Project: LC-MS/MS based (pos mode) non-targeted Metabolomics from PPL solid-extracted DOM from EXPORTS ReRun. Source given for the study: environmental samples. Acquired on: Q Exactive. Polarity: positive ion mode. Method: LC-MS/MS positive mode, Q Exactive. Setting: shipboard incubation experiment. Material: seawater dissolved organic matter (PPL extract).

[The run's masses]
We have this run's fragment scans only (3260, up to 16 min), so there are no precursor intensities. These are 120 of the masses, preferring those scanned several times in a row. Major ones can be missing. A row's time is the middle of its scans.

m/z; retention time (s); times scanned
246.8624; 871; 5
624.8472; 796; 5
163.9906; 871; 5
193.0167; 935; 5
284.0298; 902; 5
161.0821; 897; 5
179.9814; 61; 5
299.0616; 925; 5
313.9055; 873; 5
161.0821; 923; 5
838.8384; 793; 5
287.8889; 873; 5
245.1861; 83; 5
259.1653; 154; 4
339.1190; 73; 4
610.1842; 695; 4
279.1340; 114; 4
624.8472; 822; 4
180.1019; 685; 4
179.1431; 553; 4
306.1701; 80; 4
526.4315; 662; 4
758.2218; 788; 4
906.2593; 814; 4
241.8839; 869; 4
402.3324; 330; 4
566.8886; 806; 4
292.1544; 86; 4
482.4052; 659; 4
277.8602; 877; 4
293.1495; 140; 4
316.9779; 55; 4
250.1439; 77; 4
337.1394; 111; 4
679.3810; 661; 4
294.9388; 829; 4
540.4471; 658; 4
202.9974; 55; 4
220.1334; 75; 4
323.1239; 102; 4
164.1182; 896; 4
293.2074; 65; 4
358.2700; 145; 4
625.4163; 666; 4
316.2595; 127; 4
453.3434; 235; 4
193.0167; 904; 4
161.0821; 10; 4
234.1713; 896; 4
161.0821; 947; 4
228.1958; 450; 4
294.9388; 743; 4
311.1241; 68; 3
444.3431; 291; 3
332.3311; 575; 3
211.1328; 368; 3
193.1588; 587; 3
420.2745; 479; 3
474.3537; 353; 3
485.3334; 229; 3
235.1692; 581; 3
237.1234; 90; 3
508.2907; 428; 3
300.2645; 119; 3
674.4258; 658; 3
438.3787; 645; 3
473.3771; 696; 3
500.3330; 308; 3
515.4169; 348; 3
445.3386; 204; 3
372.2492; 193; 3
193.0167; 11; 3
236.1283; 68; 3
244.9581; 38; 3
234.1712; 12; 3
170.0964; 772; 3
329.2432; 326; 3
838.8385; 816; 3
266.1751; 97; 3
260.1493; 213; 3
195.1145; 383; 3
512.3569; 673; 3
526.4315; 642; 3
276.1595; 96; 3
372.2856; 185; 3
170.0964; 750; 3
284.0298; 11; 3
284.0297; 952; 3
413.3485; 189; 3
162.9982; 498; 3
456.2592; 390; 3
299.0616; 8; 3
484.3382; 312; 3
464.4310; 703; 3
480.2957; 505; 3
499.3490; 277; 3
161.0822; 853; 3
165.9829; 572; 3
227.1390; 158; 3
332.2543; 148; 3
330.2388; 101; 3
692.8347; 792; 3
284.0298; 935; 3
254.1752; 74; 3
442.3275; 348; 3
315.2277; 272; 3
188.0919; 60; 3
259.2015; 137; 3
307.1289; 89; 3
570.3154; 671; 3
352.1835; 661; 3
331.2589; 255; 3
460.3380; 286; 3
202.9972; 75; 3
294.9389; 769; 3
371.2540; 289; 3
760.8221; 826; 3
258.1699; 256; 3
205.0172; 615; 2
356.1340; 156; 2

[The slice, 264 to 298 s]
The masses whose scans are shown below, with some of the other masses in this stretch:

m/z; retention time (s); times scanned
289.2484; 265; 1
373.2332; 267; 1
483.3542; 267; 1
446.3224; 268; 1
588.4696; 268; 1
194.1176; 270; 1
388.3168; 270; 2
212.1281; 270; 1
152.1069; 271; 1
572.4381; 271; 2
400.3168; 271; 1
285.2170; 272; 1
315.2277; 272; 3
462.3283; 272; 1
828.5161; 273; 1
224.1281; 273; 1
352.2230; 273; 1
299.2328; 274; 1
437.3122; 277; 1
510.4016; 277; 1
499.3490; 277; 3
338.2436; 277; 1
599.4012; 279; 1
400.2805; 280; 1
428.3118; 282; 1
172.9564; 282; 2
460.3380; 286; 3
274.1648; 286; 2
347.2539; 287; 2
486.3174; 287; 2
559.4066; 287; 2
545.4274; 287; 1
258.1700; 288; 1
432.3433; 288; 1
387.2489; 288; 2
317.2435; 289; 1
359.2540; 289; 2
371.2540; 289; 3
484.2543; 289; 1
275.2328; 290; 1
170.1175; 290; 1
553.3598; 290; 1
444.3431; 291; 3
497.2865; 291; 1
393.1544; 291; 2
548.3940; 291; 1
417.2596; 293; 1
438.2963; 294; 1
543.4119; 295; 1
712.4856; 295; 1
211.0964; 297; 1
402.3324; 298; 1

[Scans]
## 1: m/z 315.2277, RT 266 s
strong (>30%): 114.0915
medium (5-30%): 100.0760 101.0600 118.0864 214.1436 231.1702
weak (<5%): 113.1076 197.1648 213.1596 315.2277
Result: Likely formula C16H30N2O4 ([M+H]+, ion C16H31N2O4+). Estimated probability 0.99. Likely class: Fatty Acyls.
Assigned peaks:
m/z 100.0760 C5H10NO+
m/z 101.0600 C5H9O2+
m/z 114.0915 C6H12NO+
m/z 118.0864 C5H12NO2+
m/z 214.1436 C11H20NO3+
m/z 231.1702 C11H23N2O3+ (loss of C5H8O)
m/z 315.2277 precursor

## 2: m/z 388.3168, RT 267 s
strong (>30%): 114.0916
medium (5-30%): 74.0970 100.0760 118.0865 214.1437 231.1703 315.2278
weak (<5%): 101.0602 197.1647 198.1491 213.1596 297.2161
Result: Tentative formulas, best first: C20H42N3O4+, score 0.24. Low-mass fragments fit 118.0865 C5H12NO2+, 114.0916 C6H12NO+, 100.0760 C5H10NO+, 74.0970 C4H12N+.

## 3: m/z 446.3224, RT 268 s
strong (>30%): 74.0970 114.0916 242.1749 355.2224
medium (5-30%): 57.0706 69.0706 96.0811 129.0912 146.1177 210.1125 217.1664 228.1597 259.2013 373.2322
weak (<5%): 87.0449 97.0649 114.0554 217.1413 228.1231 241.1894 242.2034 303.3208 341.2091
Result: Likely formula C22H40N2O6 ([M+NH4]+, ion C22H44N3O6+). Estimated probability 0.77. Likely class: Fatty Acyls.
Assigned peaks:
m/z 57.0706 C4H9+
m/z 69.0706 C5H9+
m/z 74.0970 C4H12N+
m/z 96.0811 C6H10N+
m/z 114.0916 C6H12NO+
m/z 129.0912 C7H13O2+
m/z 146.1177 C7H16NO2+
m/z 210.1125 C11H16NO3+
m/z 228.1597 C12H22NO3+
m/z 242.1749 C13H24NO3+

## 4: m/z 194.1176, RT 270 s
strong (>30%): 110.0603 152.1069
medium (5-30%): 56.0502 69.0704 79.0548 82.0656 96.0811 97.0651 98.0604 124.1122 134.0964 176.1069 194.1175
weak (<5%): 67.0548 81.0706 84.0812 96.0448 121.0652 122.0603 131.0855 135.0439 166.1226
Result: Ion formula C11H16NO2+; adduct and structure open. Estimated probability 1.00.
Assigned peaks:
m/z 56.0502 C3H6N+
m/z 67.0548 C5H7+
m/z 69.0704 C5H9+
m/z 79.0548 C6H7+
m/z 82.0656 C5H8N+
m/z 96.0811 C6H10N+ (loss of C5H6O2)
m/z 97.0651 C6H9O+ (loss of C5H7NO)
m/z 98.0604 C5H8NO+ (loss of C6H8O)
m/z 110.0603 C6H8NO+ (loss of C5H8O)
m/z 122.0603 C7H8NO+ (loss of C4H8O)
m/z 124.1122 C8H14N+ (loss of C3H2O2)
m/z 131.0855 C10H11+ (loss of CH5NO2)
m/z 134.0964 C9H12N+ (loss of C2H4O2)
m/z 152.1069 C9H14NO+ (loss of C2H2O)
m/z 166.1226 C10H16NO+ (loss of CO)
m/z 176.1069 C11H14NO+ (loss of H2O)
m/z 194.1175 precursor

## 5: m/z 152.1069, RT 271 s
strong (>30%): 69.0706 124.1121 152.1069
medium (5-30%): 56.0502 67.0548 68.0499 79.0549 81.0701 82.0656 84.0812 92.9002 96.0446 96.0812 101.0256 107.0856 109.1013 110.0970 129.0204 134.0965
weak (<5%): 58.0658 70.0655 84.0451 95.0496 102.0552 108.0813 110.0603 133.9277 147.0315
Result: Ion formula C9H14NO+; adduct and structure open. Estimated probability 1.00.
Assigned peaks:
m/z 56.0502 C3H6N+ (loss of C6H8O)
m/z 58.0658 C3H8N+ (loss of C6H6O)
m/z 67.0548 C5H7+ (loss of C4H7NO)
m/z 68.0499 C4H6N+ (loss of C5H8O)
m/z 69.0706 C5H9+ (loss of C4H5NO)
m/z 70.0655 C4H8N+ (loss of C5H6O)
m/z 79.0549 C6H7+ (loss of C3H7NO)
m/z 81.0701 C6H9+ (loss of C3H5NO)
m/z 82.0656 C5H8N+ (loss of C4H6O)
m/z 84.0451 C4H6NO+ (loss of C5H8)
m/z 84.0812 C5H10N+ (loss of C4H4O)
m/z 95.0496 C6H7O+ (loss of C3H7N)
m/z 96.0446 C5H6NO+ (loss of C4H8)
m/z 96.0812 C6H10N+ (loss of C3H4O)
m/z 107.0856 C8H11+ (loss of CH3NO)
m/z 108.0813 C7H10N+ (loss of C2H4O)
m/z 109.1013 C8H13+ (loss of HNCO)
m/z 110.0603 C6H8NO+ (loss of C3H6)
m/z 110.0970 C7H12N+ (loss of C2H2O)
m/z 124.1121 C8H14N+ (loss of CO)
m/z 134.0965 C9H12N+ (loss of H2O)
m/z 152.1069 precursor

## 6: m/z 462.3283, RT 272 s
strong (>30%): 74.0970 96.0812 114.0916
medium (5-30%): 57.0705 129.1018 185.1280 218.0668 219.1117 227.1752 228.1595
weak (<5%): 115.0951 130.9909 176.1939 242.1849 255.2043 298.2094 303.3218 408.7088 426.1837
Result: Low-mass fragments fit 114.0916 C6H12NO+, 96.0812 C6H10N+, 74.0970 C4H12N+, 57.0705 C4H9+.

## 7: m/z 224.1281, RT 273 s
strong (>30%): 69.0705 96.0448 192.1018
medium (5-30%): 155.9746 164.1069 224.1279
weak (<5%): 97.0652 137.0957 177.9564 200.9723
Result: Ion formula C12H18NO3+; adduct and structure open. Estimated probability 0.99.
Assigned peaks:
m/z 69.0705 C5H9+
m/z 96.0448 C5H6NO+
m/z 97.0652 C6H9O+
m/z 164.1069 C10H14NO+ (loss of C2H4O2)
m/z 192.1018 C11H14NO2+ (loss of CH4O)
m/z 224.1279 precursor

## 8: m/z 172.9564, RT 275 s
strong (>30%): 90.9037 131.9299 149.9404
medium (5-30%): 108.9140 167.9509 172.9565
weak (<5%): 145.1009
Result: Likely inorganic or metal-containing ion. Estimated probability 0.80.

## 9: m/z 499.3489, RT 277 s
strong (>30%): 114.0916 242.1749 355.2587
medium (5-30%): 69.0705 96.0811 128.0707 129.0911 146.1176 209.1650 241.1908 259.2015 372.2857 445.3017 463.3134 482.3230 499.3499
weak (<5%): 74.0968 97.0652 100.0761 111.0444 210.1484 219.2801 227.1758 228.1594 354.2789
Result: Likely formula C25H46N4O6 ([M+H]+, ion C25H47N4O6+). Estimated probability 0.98. Likely class: Fatty Acyls.
Assigned peaks:
m/z 69.0705 C5H9+
m/z 96.0811 C6H10N+
m/z 100.0761 C5H10NO+
m/z 114.0916 C6H12NO+
m/z 128.0707 C6H10NO2+
m/z 129.0911 C7H13O2+
m/z 146.1176 C7H16NO2+
m/z 209.1650 C12H21N2O+
m/z 227.1758 C12H23N2O2+
m/z 241.1908 C13H25N2O2+
m/z 242.1749 C13H24NO3+
m/z 259.2015 C13H27N2O3+
m/z 372.2857 C19H38N3O4+
m/z 482.3230 C25H44N3O6+ (loss of NH3)
m/z 499.3499 precursor

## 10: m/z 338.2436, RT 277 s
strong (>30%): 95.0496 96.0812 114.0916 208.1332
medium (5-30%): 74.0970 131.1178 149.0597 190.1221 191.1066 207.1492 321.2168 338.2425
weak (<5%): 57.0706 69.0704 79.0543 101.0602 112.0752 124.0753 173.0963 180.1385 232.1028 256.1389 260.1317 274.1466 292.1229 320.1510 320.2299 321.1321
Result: Ion formula C18H32N3O3+; adduct and structure open. Estimated probability 1.00.
Assigned peaks:
m/z 69.0704 C5H9+
m/z 74.0970 C4H12N+
m/z 95.0496 C6H7O+
m/z 96.0812 C6H10N+
m/z 114.0916 C6H12NO+
m/z 131.1178 C6H15N2O+
m/z 149.0597 C9H9O2+
m/z 191.1066 C12H15O2+
m/z 207.1492 C12H19N2O+
m/z 208.1332 C12H18NO2+
m/z 338.2425 precursor

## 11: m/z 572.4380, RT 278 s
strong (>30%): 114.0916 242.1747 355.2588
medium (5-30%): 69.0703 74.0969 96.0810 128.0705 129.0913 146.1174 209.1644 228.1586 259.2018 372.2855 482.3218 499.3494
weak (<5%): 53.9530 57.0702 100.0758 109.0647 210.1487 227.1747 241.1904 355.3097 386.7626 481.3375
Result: Ion formula probably C29H58N5O6+. Another ion of the same compound would help confirm this. Estimated probability 0.74.
Assigned peaks:
m/z 69.0703 C5H9+
m/z 74.0969 C4H12N+
m/z 96.0810 C6H10N+
m/z 114.0916 C6H12NO+
m/z 128.0705 C6H10NO2+
m/z 129.0913 C7H13O2+
m/z 146.1174 C7H16NO2+
m/z 259.2018 C13H27N2O3+
m/z 355.2588 C17H33N5O3+•
m/z 499.3494 C25H47N4O6+ (loss of C4H11N)

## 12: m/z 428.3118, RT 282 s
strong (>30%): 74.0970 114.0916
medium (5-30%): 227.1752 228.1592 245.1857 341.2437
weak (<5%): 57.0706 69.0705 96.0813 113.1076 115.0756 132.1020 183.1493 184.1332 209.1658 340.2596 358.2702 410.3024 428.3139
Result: Likely formula C22H41N3O5 ([M+H]+, ion C22H42N3O5+). Estimated probability 0.94. Likely class: Fatty Acyls.
Assigned peaks:
m/z 57.0706 C4H9+
m/z 74.0970 C4H12N+
m/z 96.0813 C6H10N+
m/z 114.0916 C6H12NO+
m/z 227.1752 C12H23N2O2+
m/z 228.1592 C12H22NO3+
m/z 245.1857 C12H25N2O3+
m/z 340.2596 C18H34N3O3+ (loss of C4H8O2)
m/z 341.2437 C18H33N2O4+ (loss of C4H9NO)
m/z 358.2702 C18H36N3O4+ (loss of C4H6O)
m/z 428.3139 precursor

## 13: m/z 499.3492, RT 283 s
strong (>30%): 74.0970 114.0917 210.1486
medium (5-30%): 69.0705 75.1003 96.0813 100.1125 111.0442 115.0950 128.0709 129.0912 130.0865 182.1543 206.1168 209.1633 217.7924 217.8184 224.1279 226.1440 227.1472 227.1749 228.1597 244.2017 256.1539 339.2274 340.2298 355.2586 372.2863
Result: Likely formula C25H46N4O6 ([M+H]+, ion C25H47N4O6+). Estimated probability 0.89.
Assigned peaks:
m/z 69.0705 C5H9+
m/z 74.0970 C4H12N+
m/z 96.0813 C6H10N+
m/z 100.1125 C6H14N+
m/z 111.0442 C6H7O2+
m/z 114.0917 C6H12NO+
m/z 128.0709 C6H10NO2+
m/z 129.0912 C7H13O2+
m/z 130.0865 C6H12NO2+
m/z 182.1543 C11H20NO+
m/z 206.1168 C10H14N4O+•
m/z 210.1486 C12H20NO2+
m/z 224.1279 C12H18NO3+
m/z 226.1440 C12H20NO3+
m/z 228.1597 C12H22NO3+
m/z 244.2017 C12H26N3O2+
m/z 256.1539 C11H20N4O3+•
m/z 372.2863 C19H38N3O4+

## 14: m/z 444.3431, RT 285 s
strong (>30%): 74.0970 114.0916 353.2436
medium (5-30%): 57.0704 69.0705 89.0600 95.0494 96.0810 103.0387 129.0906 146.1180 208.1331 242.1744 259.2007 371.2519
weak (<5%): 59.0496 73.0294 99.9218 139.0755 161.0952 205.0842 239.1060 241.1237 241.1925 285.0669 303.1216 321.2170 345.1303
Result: Tentative formulas, best first: C23H46N3O5+, score 0.40. Low-mass fragments fit 146.1180 C7H16NO2+, 114.0916 C6H12NO+, 96.0810 C6H10N+, 95.0494 C6H7O+, 89.0600 C4H9O2+, 74.0970 C4H12N+, 69.0705 C5H9+, 57.0704 C4H9+.

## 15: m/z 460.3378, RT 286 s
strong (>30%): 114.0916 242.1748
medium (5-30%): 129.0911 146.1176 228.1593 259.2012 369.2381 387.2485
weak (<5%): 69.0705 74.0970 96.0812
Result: Likely formula C23H42N2O6 ([M+NH4]+, ion C23H46N3O6+). Estimated probability 0.85.
Assigned peaks:
m/z 69.0705 C5H9+
m/z 74.0970 C4H12N+
m/z 114.0916 C6H12NO+
m/z 129.0911 C7H13O2+
m/z 146.1176 C7H16NO2+
m/z 228.1593 C12H22NO3+
m/z 242.1748 C13H24NO3+

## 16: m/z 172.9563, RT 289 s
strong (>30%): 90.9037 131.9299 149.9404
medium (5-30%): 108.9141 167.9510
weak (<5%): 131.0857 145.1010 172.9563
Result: Likely inorganic or metal-containing ion. Estimated probability 0.80.

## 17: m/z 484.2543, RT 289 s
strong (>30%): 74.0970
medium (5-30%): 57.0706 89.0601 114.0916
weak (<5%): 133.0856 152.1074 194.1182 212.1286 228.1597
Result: Low-mass fragments fit 114.0916 C6H12NO+, 89.0601 C4H9O2+, 74.0970 C4H12N+.

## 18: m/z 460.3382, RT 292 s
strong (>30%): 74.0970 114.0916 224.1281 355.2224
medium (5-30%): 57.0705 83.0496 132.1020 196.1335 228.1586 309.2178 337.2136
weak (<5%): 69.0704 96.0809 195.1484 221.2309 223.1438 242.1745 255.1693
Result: Likely formula C23H42N2O6 ([M+NH4]+, ion C23H46N3O6+). This scan alone may not settle the call. Estimated probability 0.79.
Assigned peaks:
m/z 57.0705 C4H9+
m/z 74.0970 C4H12N+
m/z 83.0496 C5H7O+
m/z 114.0916 C6H12NO+
m/z 132.1020 C6H14NO2+
m/z 196.1335 C11H18NO2+
m/z 223.1438 C12H19N2O2+
m/z 224.1281 C12H18NO3+

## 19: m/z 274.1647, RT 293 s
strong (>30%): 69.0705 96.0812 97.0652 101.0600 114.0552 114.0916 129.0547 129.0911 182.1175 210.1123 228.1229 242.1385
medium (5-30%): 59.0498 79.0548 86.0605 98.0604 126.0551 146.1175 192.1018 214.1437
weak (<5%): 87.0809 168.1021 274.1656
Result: Likely formula C13H23NO5 ([M+H]+, ion C13H24NO5+). Estimated probability 1.00. Likely class: Fatty Acyls.
Ranked candidates for C13H23NO5 [M+H]+:
11% COC(=O)CCCCCNC(=O)CCCC(=O)OC (in silico)
4% 6-[(6-methoxy-6-oxohexyl)amino]-6-oxohexanoic acid, COC(=O)CCCCCNC(=O)CCCCC(=O)O
85% not listed
Assigned peaks:
m/z 59.0498 C3H7O+
m/z 69.0705 C5H9+
m/z 79.0548 C6H7+
m/z 86.0605 C4H8NO+
m/z 96.0812 C6H10N+
m/z 97.0652 C6H9O+
m/z 98.0604 C5H8NO+
m/z 101.0600 C5H9O2+
m/z 114.0552 C5H8NO2+
m/z 114.0916 C6H12NO+
m/z 126.0551 C6H8NO2+
m/z 129.0547 C6H9O3+
m/z 129.0911 C7H13O2+
m/z 146.1175 C7H16NO2+
m/z 168.1021 C9H14NO2+
m/z 182.1175 C10H16NO2+ (loss of C3H8O3)
m/z 192.1018 C11H14NO2+
m/z 210.1123 C11H16NO3+
m/z 214.1437 C11H20NO3+ (loss of C2H4O2)
m/z 228.1229 C11H18NO4+ (loss of C2H6O)
m/z 242.1385 C12H20NO4+ (loss of CH4O)
m/z 274.1656 precursor

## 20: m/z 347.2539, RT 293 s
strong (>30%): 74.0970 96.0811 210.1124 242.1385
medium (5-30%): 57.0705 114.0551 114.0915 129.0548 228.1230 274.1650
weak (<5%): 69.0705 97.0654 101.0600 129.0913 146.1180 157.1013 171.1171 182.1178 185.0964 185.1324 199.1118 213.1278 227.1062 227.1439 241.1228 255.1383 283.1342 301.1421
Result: Ion formula probably C17H35N2O5+. Another ion of the same compound would help confirm this. Estimated probability 0.57.
Assigned peaks:
m/z 57.0705 C4H9+
m/z 69.0705 C5H9+
m/z 74.0970 C4H12N+
m/z 96.0811 C6H10N+
m/z 101.0600 C5H9O2+
m/z 114.0551 C5H8NO2+
m/z 114.0915 C6H12NO+
m/z 129.0548 C6H9O3+
m/z 129.0913 C7H13O2+
m/z 274.1650 C13H24NO5+ (loss of C4H11N)

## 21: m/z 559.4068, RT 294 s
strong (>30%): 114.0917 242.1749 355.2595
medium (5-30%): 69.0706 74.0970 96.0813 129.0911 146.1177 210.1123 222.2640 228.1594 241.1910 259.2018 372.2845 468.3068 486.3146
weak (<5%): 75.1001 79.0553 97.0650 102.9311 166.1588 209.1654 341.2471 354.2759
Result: Tentative formulas, best first: C28H55N4O7+, score 0.10. Low-mass fragments fit 146.1177 C7H16NO2+, 129.0911 C7H13O2+, 114.0917 C6H12NO+, 96.0813 C6H10N+, 74.0970 C4H12N+.

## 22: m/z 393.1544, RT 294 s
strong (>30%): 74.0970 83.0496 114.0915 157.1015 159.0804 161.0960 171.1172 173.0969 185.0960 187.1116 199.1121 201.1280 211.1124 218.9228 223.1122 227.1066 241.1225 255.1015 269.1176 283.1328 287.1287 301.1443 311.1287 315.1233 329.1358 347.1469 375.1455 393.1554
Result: Likely formula C20H24O8 ([M+H]+, ion C20H25O8+). Estimated probability 0.89.
Assigned peaks:
m/z 83.0496 C5H7O+
m/z 157.1015 C12H13+
m/z 159.0804 C11H11O+
m/z 161.0960 C11H13O+
m/z 171.1172 C13H15+
m/z 173.0969 C12H13O+
m/z 185.0960 C13H13O+
m/z 187.1116 C13H15O+
m/z 199.1121 C14H15O+
m/z 201.1280 C14H17O+
m/z 211.1124 C15H15O+
m/z 223.1122 C16H15O+
m/z 227.1066 C15H15O2+
m/z 241.1225 C16H17O2+
m/z 255.1015 C16H15O3+
m/z 269.1176 C17H17O3+
m/z 283.1328 C18H19O3+
m/z 287.1287 C17H19O4+
m/z 301.1443 C18H21O4+ (loss of C2H4O4)
m/z 311.1287 C19H19O4+
m/z 315.1233 C18H19O5+ (loss of C2H6O3)
m/z 375.1455 C20H23O7+ (loss of H2O)
m/z 393.1554 precursor

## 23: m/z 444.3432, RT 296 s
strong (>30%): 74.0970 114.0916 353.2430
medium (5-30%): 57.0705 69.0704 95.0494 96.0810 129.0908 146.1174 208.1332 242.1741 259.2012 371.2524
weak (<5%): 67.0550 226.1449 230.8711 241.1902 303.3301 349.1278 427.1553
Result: Low-mass fragments fit 114.0916 C6H12NO+, 96.0810 C6H10N+, 95.0494 C6H7O+, 74.0970 C4H12N+, 69.0704 C5H9+.

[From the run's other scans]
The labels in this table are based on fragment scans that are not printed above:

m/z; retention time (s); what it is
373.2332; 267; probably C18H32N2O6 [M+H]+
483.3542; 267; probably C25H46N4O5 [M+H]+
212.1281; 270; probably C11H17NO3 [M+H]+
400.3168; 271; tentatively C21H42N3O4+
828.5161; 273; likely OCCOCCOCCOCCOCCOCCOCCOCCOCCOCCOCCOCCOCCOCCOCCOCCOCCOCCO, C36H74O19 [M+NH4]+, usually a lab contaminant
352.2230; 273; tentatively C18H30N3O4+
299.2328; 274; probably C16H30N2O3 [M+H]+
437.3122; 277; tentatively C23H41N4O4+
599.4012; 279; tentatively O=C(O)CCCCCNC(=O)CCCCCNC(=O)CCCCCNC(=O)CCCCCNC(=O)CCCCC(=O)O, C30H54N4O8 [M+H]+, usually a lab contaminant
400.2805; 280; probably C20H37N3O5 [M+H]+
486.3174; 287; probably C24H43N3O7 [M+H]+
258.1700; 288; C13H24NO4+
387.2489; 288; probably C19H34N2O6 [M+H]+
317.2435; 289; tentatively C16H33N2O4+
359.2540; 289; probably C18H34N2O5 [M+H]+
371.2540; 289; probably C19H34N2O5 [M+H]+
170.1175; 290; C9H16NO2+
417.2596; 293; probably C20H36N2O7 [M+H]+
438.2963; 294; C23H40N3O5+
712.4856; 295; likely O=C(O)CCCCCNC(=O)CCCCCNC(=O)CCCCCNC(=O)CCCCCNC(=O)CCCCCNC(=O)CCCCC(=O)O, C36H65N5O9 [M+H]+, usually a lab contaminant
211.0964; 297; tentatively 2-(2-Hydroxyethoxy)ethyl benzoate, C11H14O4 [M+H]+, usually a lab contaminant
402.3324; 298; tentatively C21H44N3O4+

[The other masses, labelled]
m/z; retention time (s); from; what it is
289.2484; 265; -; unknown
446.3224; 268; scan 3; probably C22H40N2O6 [M+NH4]+
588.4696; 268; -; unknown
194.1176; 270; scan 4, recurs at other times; C11H16NO2+ (perhaps background, or a peak's tail)
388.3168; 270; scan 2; unknown
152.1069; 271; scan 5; C9H14NO+
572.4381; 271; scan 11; tentatively C29H58N5O6+
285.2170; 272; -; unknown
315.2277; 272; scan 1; probably C16H30N2O4 [M+H]+
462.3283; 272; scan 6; unknown
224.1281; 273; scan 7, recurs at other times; C12H18NO3+ (perhaps background, or a peak's tail)
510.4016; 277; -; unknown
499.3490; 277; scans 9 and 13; probably C25H46N4O6 [M+H]+
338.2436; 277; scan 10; C18H32N3O3+
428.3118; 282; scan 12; probably C22H41N3O5 [M+H]+
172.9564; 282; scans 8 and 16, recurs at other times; probably an inorganic or metal-containing ion (perhaps background, or a peak's tail)
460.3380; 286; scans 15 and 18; probably C23H42N2O6 [M+NH4]+
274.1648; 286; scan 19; probably C13H23NO5 [M+H]+
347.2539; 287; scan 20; tentatively C17H35N2O5+
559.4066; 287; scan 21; unknown
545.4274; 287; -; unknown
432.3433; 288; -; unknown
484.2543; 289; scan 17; unknown
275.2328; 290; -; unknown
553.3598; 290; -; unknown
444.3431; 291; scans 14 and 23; unknown
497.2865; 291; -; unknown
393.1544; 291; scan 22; probably C20H24O8 [M+H]+
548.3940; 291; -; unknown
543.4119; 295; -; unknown